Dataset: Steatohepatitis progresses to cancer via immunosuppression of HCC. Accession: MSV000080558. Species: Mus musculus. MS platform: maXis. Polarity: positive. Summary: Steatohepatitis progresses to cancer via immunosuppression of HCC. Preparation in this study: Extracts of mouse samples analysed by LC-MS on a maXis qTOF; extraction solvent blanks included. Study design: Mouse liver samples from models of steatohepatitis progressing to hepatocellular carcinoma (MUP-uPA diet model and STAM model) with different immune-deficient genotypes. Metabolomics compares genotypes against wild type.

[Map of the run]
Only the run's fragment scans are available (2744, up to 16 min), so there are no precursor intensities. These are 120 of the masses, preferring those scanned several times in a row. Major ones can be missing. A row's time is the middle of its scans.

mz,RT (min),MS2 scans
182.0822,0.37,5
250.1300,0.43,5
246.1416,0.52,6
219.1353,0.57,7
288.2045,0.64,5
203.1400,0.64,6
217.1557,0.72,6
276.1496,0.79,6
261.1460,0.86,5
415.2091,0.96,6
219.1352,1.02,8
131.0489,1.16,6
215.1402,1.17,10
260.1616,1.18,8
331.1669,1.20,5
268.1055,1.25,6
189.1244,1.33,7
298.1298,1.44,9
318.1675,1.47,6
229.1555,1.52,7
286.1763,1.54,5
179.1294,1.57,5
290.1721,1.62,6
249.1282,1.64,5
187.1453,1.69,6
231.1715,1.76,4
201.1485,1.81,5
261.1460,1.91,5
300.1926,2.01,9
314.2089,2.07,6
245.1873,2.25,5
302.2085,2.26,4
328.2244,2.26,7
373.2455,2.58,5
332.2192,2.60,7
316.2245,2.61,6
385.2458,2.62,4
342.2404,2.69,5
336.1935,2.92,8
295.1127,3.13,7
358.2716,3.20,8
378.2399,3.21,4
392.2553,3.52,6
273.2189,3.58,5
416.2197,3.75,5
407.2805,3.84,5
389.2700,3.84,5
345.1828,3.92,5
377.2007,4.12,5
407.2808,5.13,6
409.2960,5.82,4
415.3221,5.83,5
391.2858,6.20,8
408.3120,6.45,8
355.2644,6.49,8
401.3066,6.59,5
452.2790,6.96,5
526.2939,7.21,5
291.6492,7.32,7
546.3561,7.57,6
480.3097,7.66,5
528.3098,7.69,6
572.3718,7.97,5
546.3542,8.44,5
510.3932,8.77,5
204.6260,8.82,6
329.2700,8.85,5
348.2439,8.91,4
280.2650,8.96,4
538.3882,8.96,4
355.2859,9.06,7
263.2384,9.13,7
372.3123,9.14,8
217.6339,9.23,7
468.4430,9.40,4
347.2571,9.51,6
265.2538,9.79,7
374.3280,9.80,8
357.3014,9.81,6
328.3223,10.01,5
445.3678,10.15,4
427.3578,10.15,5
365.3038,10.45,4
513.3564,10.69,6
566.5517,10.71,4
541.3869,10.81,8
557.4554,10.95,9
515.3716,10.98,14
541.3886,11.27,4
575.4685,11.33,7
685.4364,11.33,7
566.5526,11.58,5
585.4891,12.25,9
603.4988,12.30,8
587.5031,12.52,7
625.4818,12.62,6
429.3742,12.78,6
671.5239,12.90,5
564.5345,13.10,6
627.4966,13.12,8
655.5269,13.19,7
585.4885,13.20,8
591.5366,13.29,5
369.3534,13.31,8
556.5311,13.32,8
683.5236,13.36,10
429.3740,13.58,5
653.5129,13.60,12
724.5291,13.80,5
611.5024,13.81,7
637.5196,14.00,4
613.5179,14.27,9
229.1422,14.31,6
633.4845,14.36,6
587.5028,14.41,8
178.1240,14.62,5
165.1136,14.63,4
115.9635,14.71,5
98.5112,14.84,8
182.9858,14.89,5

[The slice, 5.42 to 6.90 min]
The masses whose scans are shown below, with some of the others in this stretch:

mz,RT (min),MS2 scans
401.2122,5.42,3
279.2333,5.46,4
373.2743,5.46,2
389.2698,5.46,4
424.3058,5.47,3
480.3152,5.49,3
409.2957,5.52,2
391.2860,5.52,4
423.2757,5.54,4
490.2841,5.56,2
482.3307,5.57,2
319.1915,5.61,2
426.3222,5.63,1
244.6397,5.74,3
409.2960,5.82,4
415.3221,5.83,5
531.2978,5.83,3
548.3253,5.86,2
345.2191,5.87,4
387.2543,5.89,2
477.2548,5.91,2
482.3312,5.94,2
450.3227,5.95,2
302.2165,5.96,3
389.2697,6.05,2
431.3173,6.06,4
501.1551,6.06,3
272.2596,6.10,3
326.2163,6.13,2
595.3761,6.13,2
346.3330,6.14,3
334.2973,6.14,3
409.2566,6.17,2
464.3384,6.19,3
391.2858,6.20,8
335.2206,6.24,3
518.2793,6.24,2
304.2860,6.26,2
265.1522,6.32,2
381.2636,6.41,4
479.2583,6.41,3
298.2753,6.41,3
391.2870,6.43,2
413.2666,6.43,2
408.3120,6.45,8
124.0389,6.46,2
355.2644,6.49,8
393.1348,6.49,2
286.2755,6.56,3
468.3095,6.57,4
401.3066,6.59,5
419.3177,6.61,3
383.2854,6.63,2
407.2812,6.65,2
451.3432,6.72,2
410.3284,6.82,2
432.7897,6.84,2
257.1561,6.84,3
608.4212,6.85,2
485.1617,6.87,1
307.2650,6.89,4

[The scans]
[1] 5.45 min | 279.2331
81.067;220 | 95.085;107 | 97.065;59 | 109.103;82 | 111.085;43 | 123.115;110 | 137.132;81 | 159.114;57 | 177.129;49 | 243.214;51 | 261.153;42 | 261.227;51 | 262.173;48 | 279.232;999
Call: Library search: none. No formula scored well. By mass alone: 137.132 C10H17+.

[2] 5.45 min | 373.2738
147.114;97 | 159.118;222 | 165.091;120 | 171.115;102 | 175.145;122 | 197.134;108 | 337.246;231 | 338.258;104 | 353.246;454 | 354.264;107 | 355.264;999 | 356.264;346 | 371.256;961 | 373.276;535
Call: Best ion formula, uncertain: C24H37O3+.

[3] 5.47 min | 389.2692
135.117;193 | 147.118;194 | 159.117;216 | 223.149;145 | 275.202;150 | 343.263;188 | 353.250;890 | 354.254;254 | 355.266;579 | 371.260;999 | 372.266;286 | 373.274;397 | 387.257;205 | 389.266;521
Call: The ion is C24H37O4+. Possibly formed in the source.

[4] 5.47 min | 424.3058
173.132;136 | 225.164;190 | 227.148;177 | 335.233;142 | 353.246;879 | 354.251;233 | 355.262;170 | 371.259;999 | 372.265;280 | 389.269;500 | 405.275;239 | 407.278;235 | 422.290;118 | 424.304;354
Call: [M+NH4]+ of C24H38O5; best candidate, uncertain: 3-alpha-7-beta-12-keto, CC(CCC(=O)O)C1CCC2C3C(O)CC4CC(O)CCC4(C)C3CC(=O)C12C. Likely class: Steroids and steroid derivatives.
Chance of each structure for C24H38O5 [M+NH4]+: 3-alpha-7-beta-12-keto, CC(CCC(=O)O)C1CCC2C3C(O)CC4CC(O)CCC4(C)C3CC(=O)C12C, p=0.55 | CC(CCC(=O)O)C1CCC2C3CCC4CC(O)CC(=O)C4(C)C3CC(O)C12C, p=0.05 | 3alpha,12beta-Dihydroxy-11-oxo-5beta-cholan-24-oic Acid, CC(CCC(=O)O)C1CCC2C3CCC4CC(O)CCC4(C)C3C(=O)C(O)C12C, p=0.05 | CC(CCC(=O)O)C1CCC2C3C(O)CC4CC(O)CCC4(C)C3C(=O)CC12C, p=0.03 | something else, p=0.32
Annotated peaks: 424.304 = C24H42NO5+ (precursor) | 407.278 = C24H39O5+ (NH3 lost) | 389.269 = C24H37O4+ (H2O + NH3 lost) | 371.259 = C24H35O3+ (2 H2O + NH3 lost) | 353.246 = C24H33O2+ | 225.164 = C17H21+ | 173.132 = C13H17+

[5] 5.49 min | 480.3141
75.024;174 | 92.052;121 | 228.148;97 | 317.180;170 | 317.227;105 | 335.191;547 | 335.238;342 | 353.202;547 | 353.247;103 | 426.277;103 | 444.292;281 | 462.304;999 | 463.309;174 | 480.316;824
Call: [M+H]+ of C27H45NO4S; a weak lead is CSCCNC(=O)CCC(C)C1CCC2C3C(=O)CC4CC(O)CCC4(C)C3CC(O)C12C or something close to it. Likely class: Steroids and steroid derivatives.
Chance of each structure for C27H45NO4S [M+H]+: CSCCNC(=O)CCC(C)C1CCC2C3C(=O)CC4CC(O)CCC4(C)C3CC(O)C12C, p=0.42 | something else, p=0.58
Annotated peaks: 480.316 = C27H46NO4S+ (precursor) | 462.304 = C27H44NO3S+ (H2O lost) | 444.292 = C27H42NO2S+ (2 H2O lost) | 426.277 = C24H42O4S+• | 353.247 = C24H33O2+ | 353.202 = C19H31NO3S+• | 335.191 = C19H29NO2S+• | 92.052 = C3H10NS+

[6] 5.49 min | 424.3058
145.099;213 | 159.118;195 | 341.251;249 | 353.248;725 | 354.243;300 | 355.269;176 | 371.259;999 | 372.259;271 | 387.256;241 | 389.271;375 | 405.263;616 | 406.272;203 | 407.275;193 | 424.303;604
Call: The ion is C24H42NO5+. Likely class: Steroids and steroid derivatives.
Annotated peaks: 424.303 = C24H42NO5+ (precursor) | 406.272 = C24H38O5+• | 389.271 = C24H37O4+ (H2O + NH3 lost) | 371.259 = C24H35O3+ (2 H2O + NH3 lost) | 354.243 = C23H32NO2+ | 353.248 = C24H33O2+ | 159.118 = C12H15+

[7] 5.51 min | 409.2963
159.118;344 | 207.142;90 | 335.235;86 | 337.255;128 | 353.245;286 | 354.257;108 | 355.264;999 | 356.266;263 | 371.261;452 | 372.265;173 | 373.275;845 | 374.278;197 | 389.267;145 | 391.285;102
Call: Likely Muricholic acid, CC(CCC(=O)O)C1CCC2C3C(O)C(O)C4CC(O)CCC4(C)C3CCC12C or a close isomer (C24H40O5, [M+H]+). Likely class: Steroids and steroid derivatives.
Chance of each structure for C24H40O5 [M+H]+: Muricholic acid, CC(CCC(=O)O)C1CCC2C3C(O)C(O)C4CC(O)CCC4(C)C3CCC12C, p=0.18 | 3alpha,11beta,12beta-Trihydroxy-5beta-cholan-24-oic Acid, CC(CCC(=O)O)C1CCC2C3CCC4CC(O)CCC4(C)C3C(O)C(O)C12C, p=0.04 | 3beta,5alpha,6beta-Trihydroxycholan-24-oic Acid, CC(CCC(=O)O)C1CCC2C3CC(O)C4(O)CC(O)CCC4(C)C3CCC12C, p=0.03 | something else, p=0.75
Annotated peaks: 391.285 = C24H39O4+ (H2O lost) | 373.275 = C24H37O3+ (2 H2O lost) | 355.264 = C24H35O2+ (3 H2O lost) | 354.257 = C24H34O2+•

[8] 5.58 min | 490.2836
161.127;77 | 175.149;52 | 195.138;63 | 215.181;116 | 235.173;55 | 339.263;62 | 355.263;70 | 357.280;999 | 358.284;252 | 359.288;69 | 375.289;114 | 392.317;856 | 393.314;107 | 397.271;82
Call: The ion is C24H44NO7S+. Likely class: Steroids and steroid derivatives.
Annotated peaks: 392.317 = C24H42NO3+ (H2O4S lost) | 357.280 = C21H41O2S+ | 235.173 = C12H27O2S+ | 195.138 = C12H19O2+ | 175.149 = C13H19+

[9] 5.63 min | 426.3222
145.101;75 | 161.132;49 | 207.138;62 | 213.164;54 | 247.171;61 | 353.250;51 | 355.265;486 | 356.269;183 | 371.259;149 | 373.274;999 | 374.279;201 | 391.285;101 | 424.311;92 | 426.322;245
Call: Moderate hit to cholic acid, CC(CCC(=O)O)C1CCC2C3C(O)CC4CC(O)CCC4(C)C3CC(O)C12C; C24H40O5 as [M+NH4]+. The formula is firmer than the structure. (Steroids and steroid derivatives).
Annotated peaks: 426.322 = C24H44NO5+ (precursor) | 391.285 = C24H39O4+ (H2O + NH3 lost) | 373.274 = C24H37O3+ (2 H2O + NH3 lost) | 355.265 = C24H35O2+ | 213.164 = C16H21+ | 161.132 = C12H17+ | 145.101 = C11H13+

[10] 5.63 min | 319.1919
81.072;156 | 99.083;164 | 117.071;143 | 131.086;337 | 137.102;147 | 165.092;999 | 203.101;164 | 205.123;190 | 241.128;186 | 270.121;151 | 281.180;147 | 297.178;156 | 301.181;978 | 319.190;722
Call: The ion is C19H27O4+.
Annotated peaks: 319.190 = C19H27O4+ (precursor) | 301.181 = C19H25O3+ (H2O lost) | 205.123 = C13H17O2+ | 165.092 = C10H13O2+ | 131.086 = C10H11+ | 117.071 = C9H9+

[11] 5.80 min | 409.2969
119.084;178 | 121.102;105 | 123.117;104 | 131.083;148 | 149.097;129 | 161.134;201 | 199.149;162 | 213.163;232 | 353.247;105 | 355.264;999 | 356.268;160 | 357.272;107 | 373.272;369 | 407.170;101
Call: Likely formula C24H40O5 ([M+H]+, ion C24H41O5+). Likely class: Steroids and steroid derivatives.
Chance of each structure for C24H40O5 [M+H]+: 3alpha,11beta,12beta-Trihydroxy-5beta-cholan-24-oic Acid, CC(CCC(=O)O)C1CCC2C3CCC4CC(O)CCC4(C)C3C(O)C(O)C12C, p=0.07 | cholic acid, CC(CCC(=O)O)C1CCC2C3C(O)CC4CC(O)CCC4(C)C3CC(O)C12C, p=0.06 | 3a,4b,12a-Trihydroxy-5b-cholanoic acid, CC(CCC(=O)O)C1CCC2C3CCC4C(O)C(O)CCC4(C)C3CC(O)C12C, p=0.05 | 1,3,12-Trihydroxycholan-24-oic acid, CC(CCC(=O)O)C1CCC2C3CCC4CC(O)CC(O)C4(C)C3CC(O)C12C, p=0.05 | Muricholic acid, CC(CCC(=O)O)C1CCC2C3C(O)C(O)C4CC(O)CCC4(C)C3CCC12C, p=0.04 | something else, p=0.73
Annotated peaks: 373.272 = C24H37O3+ (2 H2O lost) | 355.264 = C24H35O2+ (3 H2O lost) | 213.163 = C16H21+ | 199.149 = C15H19+ | 149.097 = C10H13O+ | 123.117 = C9H15+ | 121.102 = C9H13+

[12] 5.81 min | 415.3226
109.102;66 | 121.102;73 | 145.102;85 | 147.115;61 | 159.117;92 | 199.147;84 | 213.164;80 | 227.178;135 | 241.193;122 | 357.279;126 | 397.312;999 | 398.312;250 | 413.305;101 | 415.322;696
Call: The ion is C27H43O3+. Likely class: Steroids and steroid derivatives.
Annotated peaks: 415.322 = C27H43O3+ (precursor) | 397.312 = C27H41O2+ (H2O lost) | 357.279 = C24H37O2+ (C3H6O lost) | 227.178 = C17H23+ | 213.164 = C16H21+ | 199.147 = C15H19+ | 159.117 = C12H15+ | 145.102 = C11H13+ | 121.102 = C9H13+ | 109.102 = C8H13+

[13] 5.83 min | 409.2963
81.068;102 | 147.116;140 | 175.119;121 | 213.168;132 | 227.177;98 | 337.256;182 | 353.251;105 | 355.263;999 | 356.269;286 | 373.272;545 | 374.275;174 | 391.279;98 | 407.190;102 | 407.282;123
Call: The ion is C24H41O5+. Likely class: Steroids and steroid derivatives.
Chance of each structure for C24H40O5 [M+H]+: Muricholic acid, CC(CCC(=O)O)C1CCC2C3C(O)C(O)C4CC(O)CCC4(C)C3CCC12C, p=0.17 | cholic acid, CC(CCC(=O)O)C1CCC2C3C(O)CC4CC(O)CCC4(C)C3CC(O)C12C, p=0.10 | 1,3,12-Trihydroxycholan-24-oic acid, CC(CCC(=O)O)C1CCC2C3CCC4CC(O)CC(O)C4(C)C3CC(O)C12C, p=0.03 | something else, p=0.70
Annotated peaks: 373.272 = C24H37O3+ (2 H2O lost) | 355.263 = C24H35O2+ (3 H2O lost) | 147.116 = C11H15+

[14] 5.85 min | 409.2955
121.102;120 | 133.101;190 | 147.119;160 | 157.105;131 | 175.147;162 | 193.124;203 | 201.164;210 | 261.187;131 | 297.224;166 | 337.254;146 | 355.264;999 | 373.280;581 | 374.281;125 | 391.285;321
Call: The ion is C24H41O5+. Likely class: Steroids and steroid derivatives.
Annotated peaks: 391.285 = C24H39O4+ (H2O lost) | 355.264 = C24H35O2+ (3 H2O lost) | 337.254 = C24H33O+ | 201.164 = C15H21+ | 175.147 = C13H19+ | 133.101 = C10H13+ | 121.102 = C9H13+

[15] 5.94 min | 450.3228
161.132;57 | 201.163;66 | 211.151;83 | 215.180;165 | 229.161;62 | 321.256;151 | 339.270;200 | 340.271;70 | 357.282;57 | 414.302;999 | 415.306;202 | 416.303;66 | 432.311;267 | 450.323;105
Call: [M+H]+ of C26H43NO5. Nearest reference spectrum Glycoursodeoxycholic acid, CC(CCC(=O)NCC(=O)O)C1CCC2C3C(O)CC4CC(O)CCC4(C)C3CCC12C; the fit is partial, so an isomer is as likely. Class: Lipids and lipid-like molecules > Steroids and steroid derivatives.
Annotated peaks: 450.323 = C26H44NO5+ (precursor) | 432.311 = C26H42NO4+ (H2O lost) | 414.302 = C26H40NO3+ (2 H2O lost) | 339.270 = C24H35O+ | 321.256 = C24H33+ | 215.180 = C16H23+ | 201.163 = C15H21+ | 161.132 = C12H17+

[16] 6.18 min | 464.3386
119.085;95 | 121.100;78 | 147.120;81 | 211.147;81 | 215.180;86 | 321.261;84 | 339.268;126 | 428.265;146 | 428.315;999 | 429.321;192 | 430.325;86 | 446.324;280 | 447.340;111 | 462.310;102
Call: The ion is C27H46NO5+. Likely class: Steroids and steroid derivatives.
Annotated peaks: 446.324 = C27H44NO4+ (H2O lost) | 428.315 = C27H42NO3+ (2 H2O lost) | 339.268 = C24H35O+ | 321.261 = C17H37O5+ | 215.180 = C16H23+ | 211.147 = C16H19+ | 121.100 = C9H13+ | 119.085 = C9H11+

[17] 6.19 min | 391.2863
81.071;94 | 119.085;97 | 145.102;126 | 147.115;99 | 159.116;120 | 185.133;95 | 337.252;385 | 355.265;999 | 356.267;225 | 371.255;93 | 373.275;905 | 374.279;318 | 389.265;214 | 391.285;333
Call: The ion is C24H39O4+. Likely class: Steroids and steroid derivatives.
Annotated peaks: 391.285 = C24H39O4+ (precursor) | 373.275 = C24H37O3+ (H2O lost) | 355.265 = C24H35O2+ (2 H2O lost) | 337.252 = C24H33O+ (3 H2O lost) | 185.133 = C14H17+ | 159.116 = C12H15+ | 119.085 = C9H11+ | 81.071 = C6H9+

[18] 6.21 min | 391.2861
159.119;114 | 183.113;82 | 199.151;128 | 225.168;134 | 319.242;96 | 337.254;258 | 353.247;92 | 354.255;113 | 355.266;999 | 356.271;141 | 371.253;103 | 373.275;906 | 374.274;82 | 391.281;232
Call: The ion is C24H39O4+. Likely class: Steroids and steroid derivatives.
Annotated peaks: 391.281 = C24H39O4+ (precursor) | 373.275 = C24H37O3+ (H2O lost) | 355.266 = C24H35O2+ (2 H2O lost) | 354.255 = C24H34O2+• | 337.254 = C24H33O+ (3 H2O lost) | 319.242 = C24H31+

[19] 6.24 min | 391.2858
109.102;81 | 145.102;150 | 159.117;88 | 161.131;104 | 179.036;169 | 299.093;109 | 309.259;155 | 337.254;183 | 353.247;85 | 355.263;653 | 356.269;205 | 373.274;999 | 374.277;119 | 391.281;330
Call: The ion is C24H39O4+. Likely class: Steroids and steroid derivatives.
Annotated peaks: 391.281 = C24H39O4+ (precursor) | 373.274 = C24H37O3+ (H2O lost) | 355.263 = C24H35O2+ (2 H2O lost) | 337.254 = C24H33O+ (3 H2O lost) | 309.259 = C23H33+ | 161.131 = C12H17+ | 159.117 = C12H15+ | 145.102 = C11H13+ | 109.102 = C8H13+

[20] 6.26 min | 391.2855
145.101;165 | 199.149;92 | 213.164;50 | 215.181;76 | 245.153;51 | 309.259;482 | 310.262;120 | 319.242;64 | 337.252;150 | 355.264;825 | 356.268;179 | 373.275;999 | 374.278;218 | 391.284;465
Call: Formula C24H38O4, ion [M+H]+. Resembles 12-Ketolithocholic acid (CC(CCC(=O)O)C1CCC2C3CCC4CC(O)CCC4(C)C3CC(=O)C12C) but not peak for peak; possibly an isomer. Class: Lipids and lipid-like molecules / Steroids and steroid derivatives.
Annotated peaks: 391.284 = C24H39O4+ (precursor) | 373.275 = C24H37O3+ (H2O lost) | 355.264 = C24H35O2+ (2 H2O lost) | 337.252 = C24H33O+ (3 H2O lost) | 319.242 = C24H31+ | 309.259 = C23H33+ | 245.153 = C16H21O2+ | 213.164 = C16H21+ | 199.149 = C15H19+ | 145.101 = C11H13+

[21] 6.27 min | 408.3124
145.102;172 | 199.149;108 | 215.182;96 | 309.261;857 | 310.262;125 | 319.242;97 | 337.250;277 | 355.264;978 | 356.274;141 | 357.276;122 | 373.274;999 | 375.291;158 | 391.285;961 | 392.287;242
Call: Formula C24H38O4, ion [M+NH4]+. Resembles 12-Ketolithocholic acid (C1CC(C(C)CCC(=O)O)C2(C)C(=O)CC3C(CCC4CC(O)CCC43C)C12) but not peak for peak; possibly an isomer. (Lipids and lipid-like molecules / Steroids and steroid derivatives).
Annotated peaks: 391.285 = C24H39O4+ (NH3 lost) | 373.274 = C24H37O3+ (H2O + NH3 lost) | 355.264 = C24H35O2+ (2 H2O + NH3 lost) | 337.250 = C24H33O+

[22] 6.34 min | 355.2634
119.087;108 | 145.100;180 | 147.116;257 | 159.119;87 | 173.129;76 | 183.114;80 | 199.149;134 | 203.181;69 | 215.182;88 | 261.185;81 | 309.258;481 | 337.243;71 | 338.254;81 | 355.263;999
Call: Appears at about the same time as scan 21, and together they fit one molecule, C24H38O4, as [M+NH4]+ there and [M+H-2H2O]+ here. That would make the ion C24H35O2+.
Annotated peaks: 355.263 = C24H35O2+ (precursor) | 309.258 = C23H33+ (CH2O2 lost) | 261.185 = C17H25O2+ (C7H10 lost) | 199.149 = C15H19+ | 147.116 = C11H15+ | 145.100 = C11H13+

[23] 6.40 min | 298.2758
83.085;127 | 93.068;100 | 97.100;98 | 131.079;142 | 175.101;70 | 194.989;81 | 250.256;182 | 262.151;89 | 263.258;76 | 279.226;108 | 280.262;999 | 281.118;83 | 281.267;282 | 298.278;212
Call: The ion is C18H36NO2+.
Annotated peaks: 280.262 = C18H34NO+ (H2O lost) | 97.100 = C7H13+ | 83.085 = C6H11+

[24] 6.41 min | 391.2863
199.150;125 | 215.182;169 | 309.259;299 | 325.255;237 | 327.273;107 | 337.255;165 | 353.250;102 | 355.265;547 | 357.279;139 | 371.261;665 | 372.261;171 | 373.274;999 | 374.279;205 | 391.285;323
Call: Comes out with scan 21, and the two masses fit one molecule, C24H38O4, as [M+NH4]+ there and [M+H]+ here. Likely 12-Ketolithocholic acid, CC(CCC(=O)O)C1CCC2C3CCC4CC(O)CCC4(C)C3CC(=O)C12C or a close isomer (C24H38O4, [M+H]+). Likely class: Steroids and steroid derivatives.
Chance of each structure for C24H38O4 [M+H]+: 12-Ketolithocholic acid, CC(CCC(=O)O)C1CCC2C3CCC4CC(O)CCC4(C)C3CC(=O)C12C, p=0.33 | 3beta-Hydroxy-11-oxo-5beta-cholan-24-oic Acid, CC(CCC(=O)O)C1CCC2C3CCC4CC(O)CCC4(C)C3C(=O)CC12C, p=0.03 | something else, p=0.64
Annotated peaks: 391.285 = C24H39O4+ (precursor) | 373.274 = C24H37O3+ (H2O lost) | 355.265 = C24H35O2+ (2 H2O lost) | 337.255 = C24H33O+ (3 H2O lost) | 325.255 = C23H33O+ | 309.259 = C23H33+

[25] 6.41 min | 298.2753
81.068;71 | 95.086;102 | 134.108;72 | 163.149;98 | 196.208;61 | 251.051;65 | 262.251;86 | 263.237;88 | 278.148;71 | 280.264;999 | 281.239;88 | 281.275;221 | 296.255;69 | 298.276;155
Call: The ion is C18H36NO2+.
Annotated peaks: 298.276 = C18H36NO2+ (precursor) | 280.264 = C18H34NO+ (H2O lost) | 263.237 = C18H31O+ (H2O + NH3 lost) | 262.251 = C18H32N+ (2 H2O lost) | 95.086 = C7H11+

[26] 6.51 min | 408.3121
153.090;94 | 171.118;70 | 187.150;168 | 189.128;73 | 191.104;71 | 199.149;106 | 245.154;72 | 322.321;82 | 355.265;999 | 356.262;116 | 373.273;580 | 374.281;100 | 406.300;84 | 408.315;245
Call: Elutes with scan 24, and the two masses fit one molecule, C24H38O4, as [M+H]+ there and [M+NH4]+ here. The ion is then C24H42NO4+.
Chance of each structure for C24H38O4 [M+NH4]+: 3a,7k-chenodeoxy-cholic-acid, CC(CCC(=O)O)C1CCC2C3C(=O)CC4CC(O)CCC4(C)C3CCC12C, p=0.17 | 7alpha-hydroxy-3-oxo-5beta-cholan-24-oate, CC(CCC(=O)O)C1CCC2C3C(O)CC4CC(=O)CCC4(C)C3CCC12C, p=0.11 | 12alpha-hydroxy-3-oxo-5beta-cholan-24-oate, CC(CCC(=O)O)C1CCC2C3CCC4CC(=O)CCC4(C)C3CC(O)C12C, p=0.04 | something else, p=0.68
Annotated peaks: 408.315 = C24H42NO4+ (precursor) | 374.281 = C24H38O3+• | 373.273 = C24H37O3+ (H2O + NH3 lost) | 355.265 = C24H35O2+ (2 H2O + NH3 lost) | 199.149 = C15H19+ | 189.128 = C13H17O+ | 171.118 = C13H15+ | 153.090 = C9H13O2+

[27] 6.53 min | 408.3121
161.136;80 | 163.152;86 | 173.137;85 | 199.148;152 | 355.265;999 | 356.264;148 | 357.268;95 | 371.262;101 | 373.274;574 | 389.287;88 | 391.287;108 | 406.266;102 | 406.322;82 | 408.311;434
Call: Appears at about the same time as scan 24, and the two masses fit one molecule, C24H38O4, as [M+H]+ there and [M+NH4]+ here. The ion is then C24H42NO4+.
Chance of each structure for C24H38O4 [M+NH4]+: 3a,7k-chenodeoxy-cholic-acid, CC(CCC(=O)O)C1CCC2C3C(=O)CC4CC(O)CCC4(C)C3CCC12C, p=0.26 | 7alpha-hydroxy-3-oxo-5beta-cholan-24-oate, CC(CCC(=O)O)C1CCC2C3C(O)CC4CC(=O)CCC4(C)C3CCC12C, p=0.09 | 12-Ketolithocholic acid, CC(CCC(=O)O)C1CCC2C3CCC4CC(O)CCC4(C)C3CC(=O)C12C, p=0.03 | something else, p=0.62
Annotated peaks: 408.311 = C24H42NO4+ (precursor) | 391.287 = C24H39O4+ (NH3 lost) | 373.274 = C24H37O3+ (H2O + NH3 lost) | 355.265 = C24H35O2+ (2 H2O + NH3 lost) | 199.148 = C15H19+

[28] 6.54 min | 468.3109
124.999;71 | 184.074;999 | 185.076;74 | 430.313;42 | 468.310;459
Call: The ion is C22H47NO7P+. Likely class: Glycerophospholipids.
Annotated peaks: 468.310 = C22H47NO7P+ (precursor) | 184.074 = C5H15NO4P+ | 124.999 = C2H6O4P+

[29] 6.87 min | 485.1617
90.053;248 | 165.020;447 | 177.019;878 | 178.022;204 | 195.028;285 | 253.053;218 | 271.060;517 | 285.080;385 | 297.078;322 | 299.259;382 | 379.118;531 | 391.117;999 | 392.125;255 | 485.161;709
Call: Likely formula C29H24O7 ([M+H]+, ion C29H25O7+). Likely class: Diarylheptanoids.
Annotated peaks: 485.161 = C29H25O7+ (precursor) | 392.125 = C23H20O6+• | 391.117 = C23H19O6+ (C6H6O lost) | 379.118 = C22H19O6+ | 271.060 = C15H11O5+ | 195.028 = C9H7O5+ | 177.019 = C9H5O4+

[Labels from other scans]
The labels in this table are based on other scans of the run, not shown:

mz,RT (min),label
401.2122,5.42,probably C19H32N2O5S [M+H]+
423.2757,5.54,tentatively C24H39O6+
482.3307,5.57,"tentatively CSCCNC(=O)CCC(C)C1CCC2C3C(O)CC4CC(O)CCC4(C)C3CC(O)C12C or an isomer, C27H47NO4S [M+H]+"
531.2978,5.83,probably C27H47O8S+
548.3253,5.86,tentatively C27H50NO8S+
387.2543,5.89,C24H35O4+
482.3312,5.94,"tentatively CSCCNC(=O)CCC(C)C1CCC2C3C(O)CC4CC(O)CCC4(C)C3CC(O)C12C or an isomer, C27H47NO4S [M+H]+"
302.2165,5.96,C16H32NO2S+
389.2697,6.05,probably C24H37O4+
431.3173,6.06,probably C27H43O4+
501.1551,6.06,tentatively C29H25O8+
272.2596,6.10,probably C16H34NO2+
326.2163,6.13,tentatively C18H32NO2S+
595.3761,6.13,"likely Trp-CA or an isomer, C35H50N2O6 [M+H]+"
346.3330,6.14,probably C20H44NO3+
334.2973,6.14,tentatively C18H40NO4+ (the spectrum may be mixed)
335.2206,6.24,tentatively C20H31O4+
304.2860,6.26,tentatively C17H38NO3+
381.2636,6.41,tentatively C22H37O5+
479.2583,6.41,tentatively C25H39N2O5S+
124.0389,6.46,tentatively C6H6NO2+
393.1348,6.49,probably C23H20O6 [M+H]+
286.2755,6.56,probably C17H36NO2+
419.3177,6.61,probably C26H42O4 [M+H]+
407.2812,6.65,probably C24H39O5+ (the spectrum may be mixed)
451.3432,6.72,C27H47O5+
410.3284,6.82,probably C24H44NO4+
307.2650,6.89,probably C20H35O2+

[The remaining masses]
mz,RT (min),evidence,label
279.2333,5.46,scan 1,not assigned
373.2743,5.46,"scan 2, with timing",probably [M+H-2H2O]+ of the molecule that gives 409.2957 (likely Muricholic acid or an isomer)
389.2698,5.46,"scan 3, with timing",probably [M+H-H2O]+ of the molecule that gives 424.3058 (tentatively 3-alpha-7-beta-12-keto)
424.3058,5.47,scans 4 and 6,"tentatively 3-alpha-7-beta-12-keto, C24H38O5 [M+NH4]+"
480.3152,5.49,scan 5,"tentatively CSCCNC(=O)CCC(C)C1CCC2C3C(=O)CC4CC(O)CCC4(C)C3CC(O)C12C or an isomer, C27H45NO4S [M+H]+"
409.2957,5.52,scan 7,"likely Muricholic acid or an isomer, C24H40O5 [M+H]+"
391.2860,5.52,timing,probably [M+H-H2O]+ of the molecule that gives 409.2957 (likely Muricholic acid or an isomer)
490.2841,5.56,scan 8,C24H44NO7S+
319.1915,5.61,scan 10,C19H27O4+
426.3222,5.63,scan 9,"tentatively cholic acid or an isomer, C24H40O5 [M+NH4]+"
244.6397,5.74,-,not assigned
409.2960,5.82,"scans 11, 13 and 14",probably C24H40O5 [M+H]+
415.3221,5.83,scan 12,C27H43O3+
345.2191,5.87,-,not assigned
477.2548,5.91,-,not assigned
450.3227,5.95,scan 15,"tentatively Glycoursodeoxycholic acid or an isomer, C26H43NO5 [M+H]+"
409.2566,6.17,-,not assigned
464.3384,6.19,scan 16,C27H46NO5+
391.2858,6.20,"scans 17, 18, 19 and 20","tentatively 12-Ketolithocholic acid or an isomer, C24H38O4 [M+H]+"
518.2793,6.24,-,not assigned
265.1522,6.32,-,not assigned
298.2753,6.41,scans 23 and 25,C18H36NO2+
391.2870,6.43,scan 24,"likely 12-Ketolithocholic acid or an isomer, C24H38O4 [M+H]+"
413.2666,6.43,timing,probably [M+Na]+ of the molecule that gives 391.2870 (likely 12-Ketolithocholic acid or an isomer)
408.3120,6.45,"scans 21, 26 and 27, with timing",probably [M+NH4]+ of the molecule that gives 391.2870 (likely 12-Ketolithocholic acid or an isomer)
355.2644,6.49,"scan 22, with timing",probably [M+H-2H2O]+ of the molecule that gives 391.2870 (likely 12-Ketolithocholic acid or an isomer)
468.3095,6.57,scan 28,C22H47NO7P+
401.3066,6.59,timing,probably [M+H-H2O]+ of the molecule that gives 419.3177 (C26H42O4)
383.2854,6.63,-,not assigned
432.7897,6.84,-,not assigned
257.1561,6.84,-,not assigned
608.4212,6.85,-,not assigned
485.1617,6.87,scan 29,probably C29H24O7 [M+H]+

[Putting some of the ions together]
- At 5.47 min, 2 masses probably come from one molecule, tentatively 3-alpha-7-beta-12-keto (C24H38O5): 424.3058 [M+NH4]+ and 389.2698 [M+H-H2O]+.
- At 5.52 min, 3 masses probably come from one molecule, likely Muricholic acid or an isomer (C24H40O5): 409.2957 [M+H]+, 391.2860 [M+H-H2O]+ and 373.2743 [M+H-2H2O]+.
- At 6.43 min, 4 masses probably come from one molecule, likely 12-Ketolithocholic acid or an isomer (C24H38O4): 391.2870 [M+H]+, 413.2666 [M+Na]+, 408.3120 [M+NH4]+ and 355.2644 [M+H-2H2O]+.
- At 6.61 min, 2 masses probably come from one molecule, C26H42O4: 419.3177 [M+H]+ and 401.3066 [M+H-H2O]+.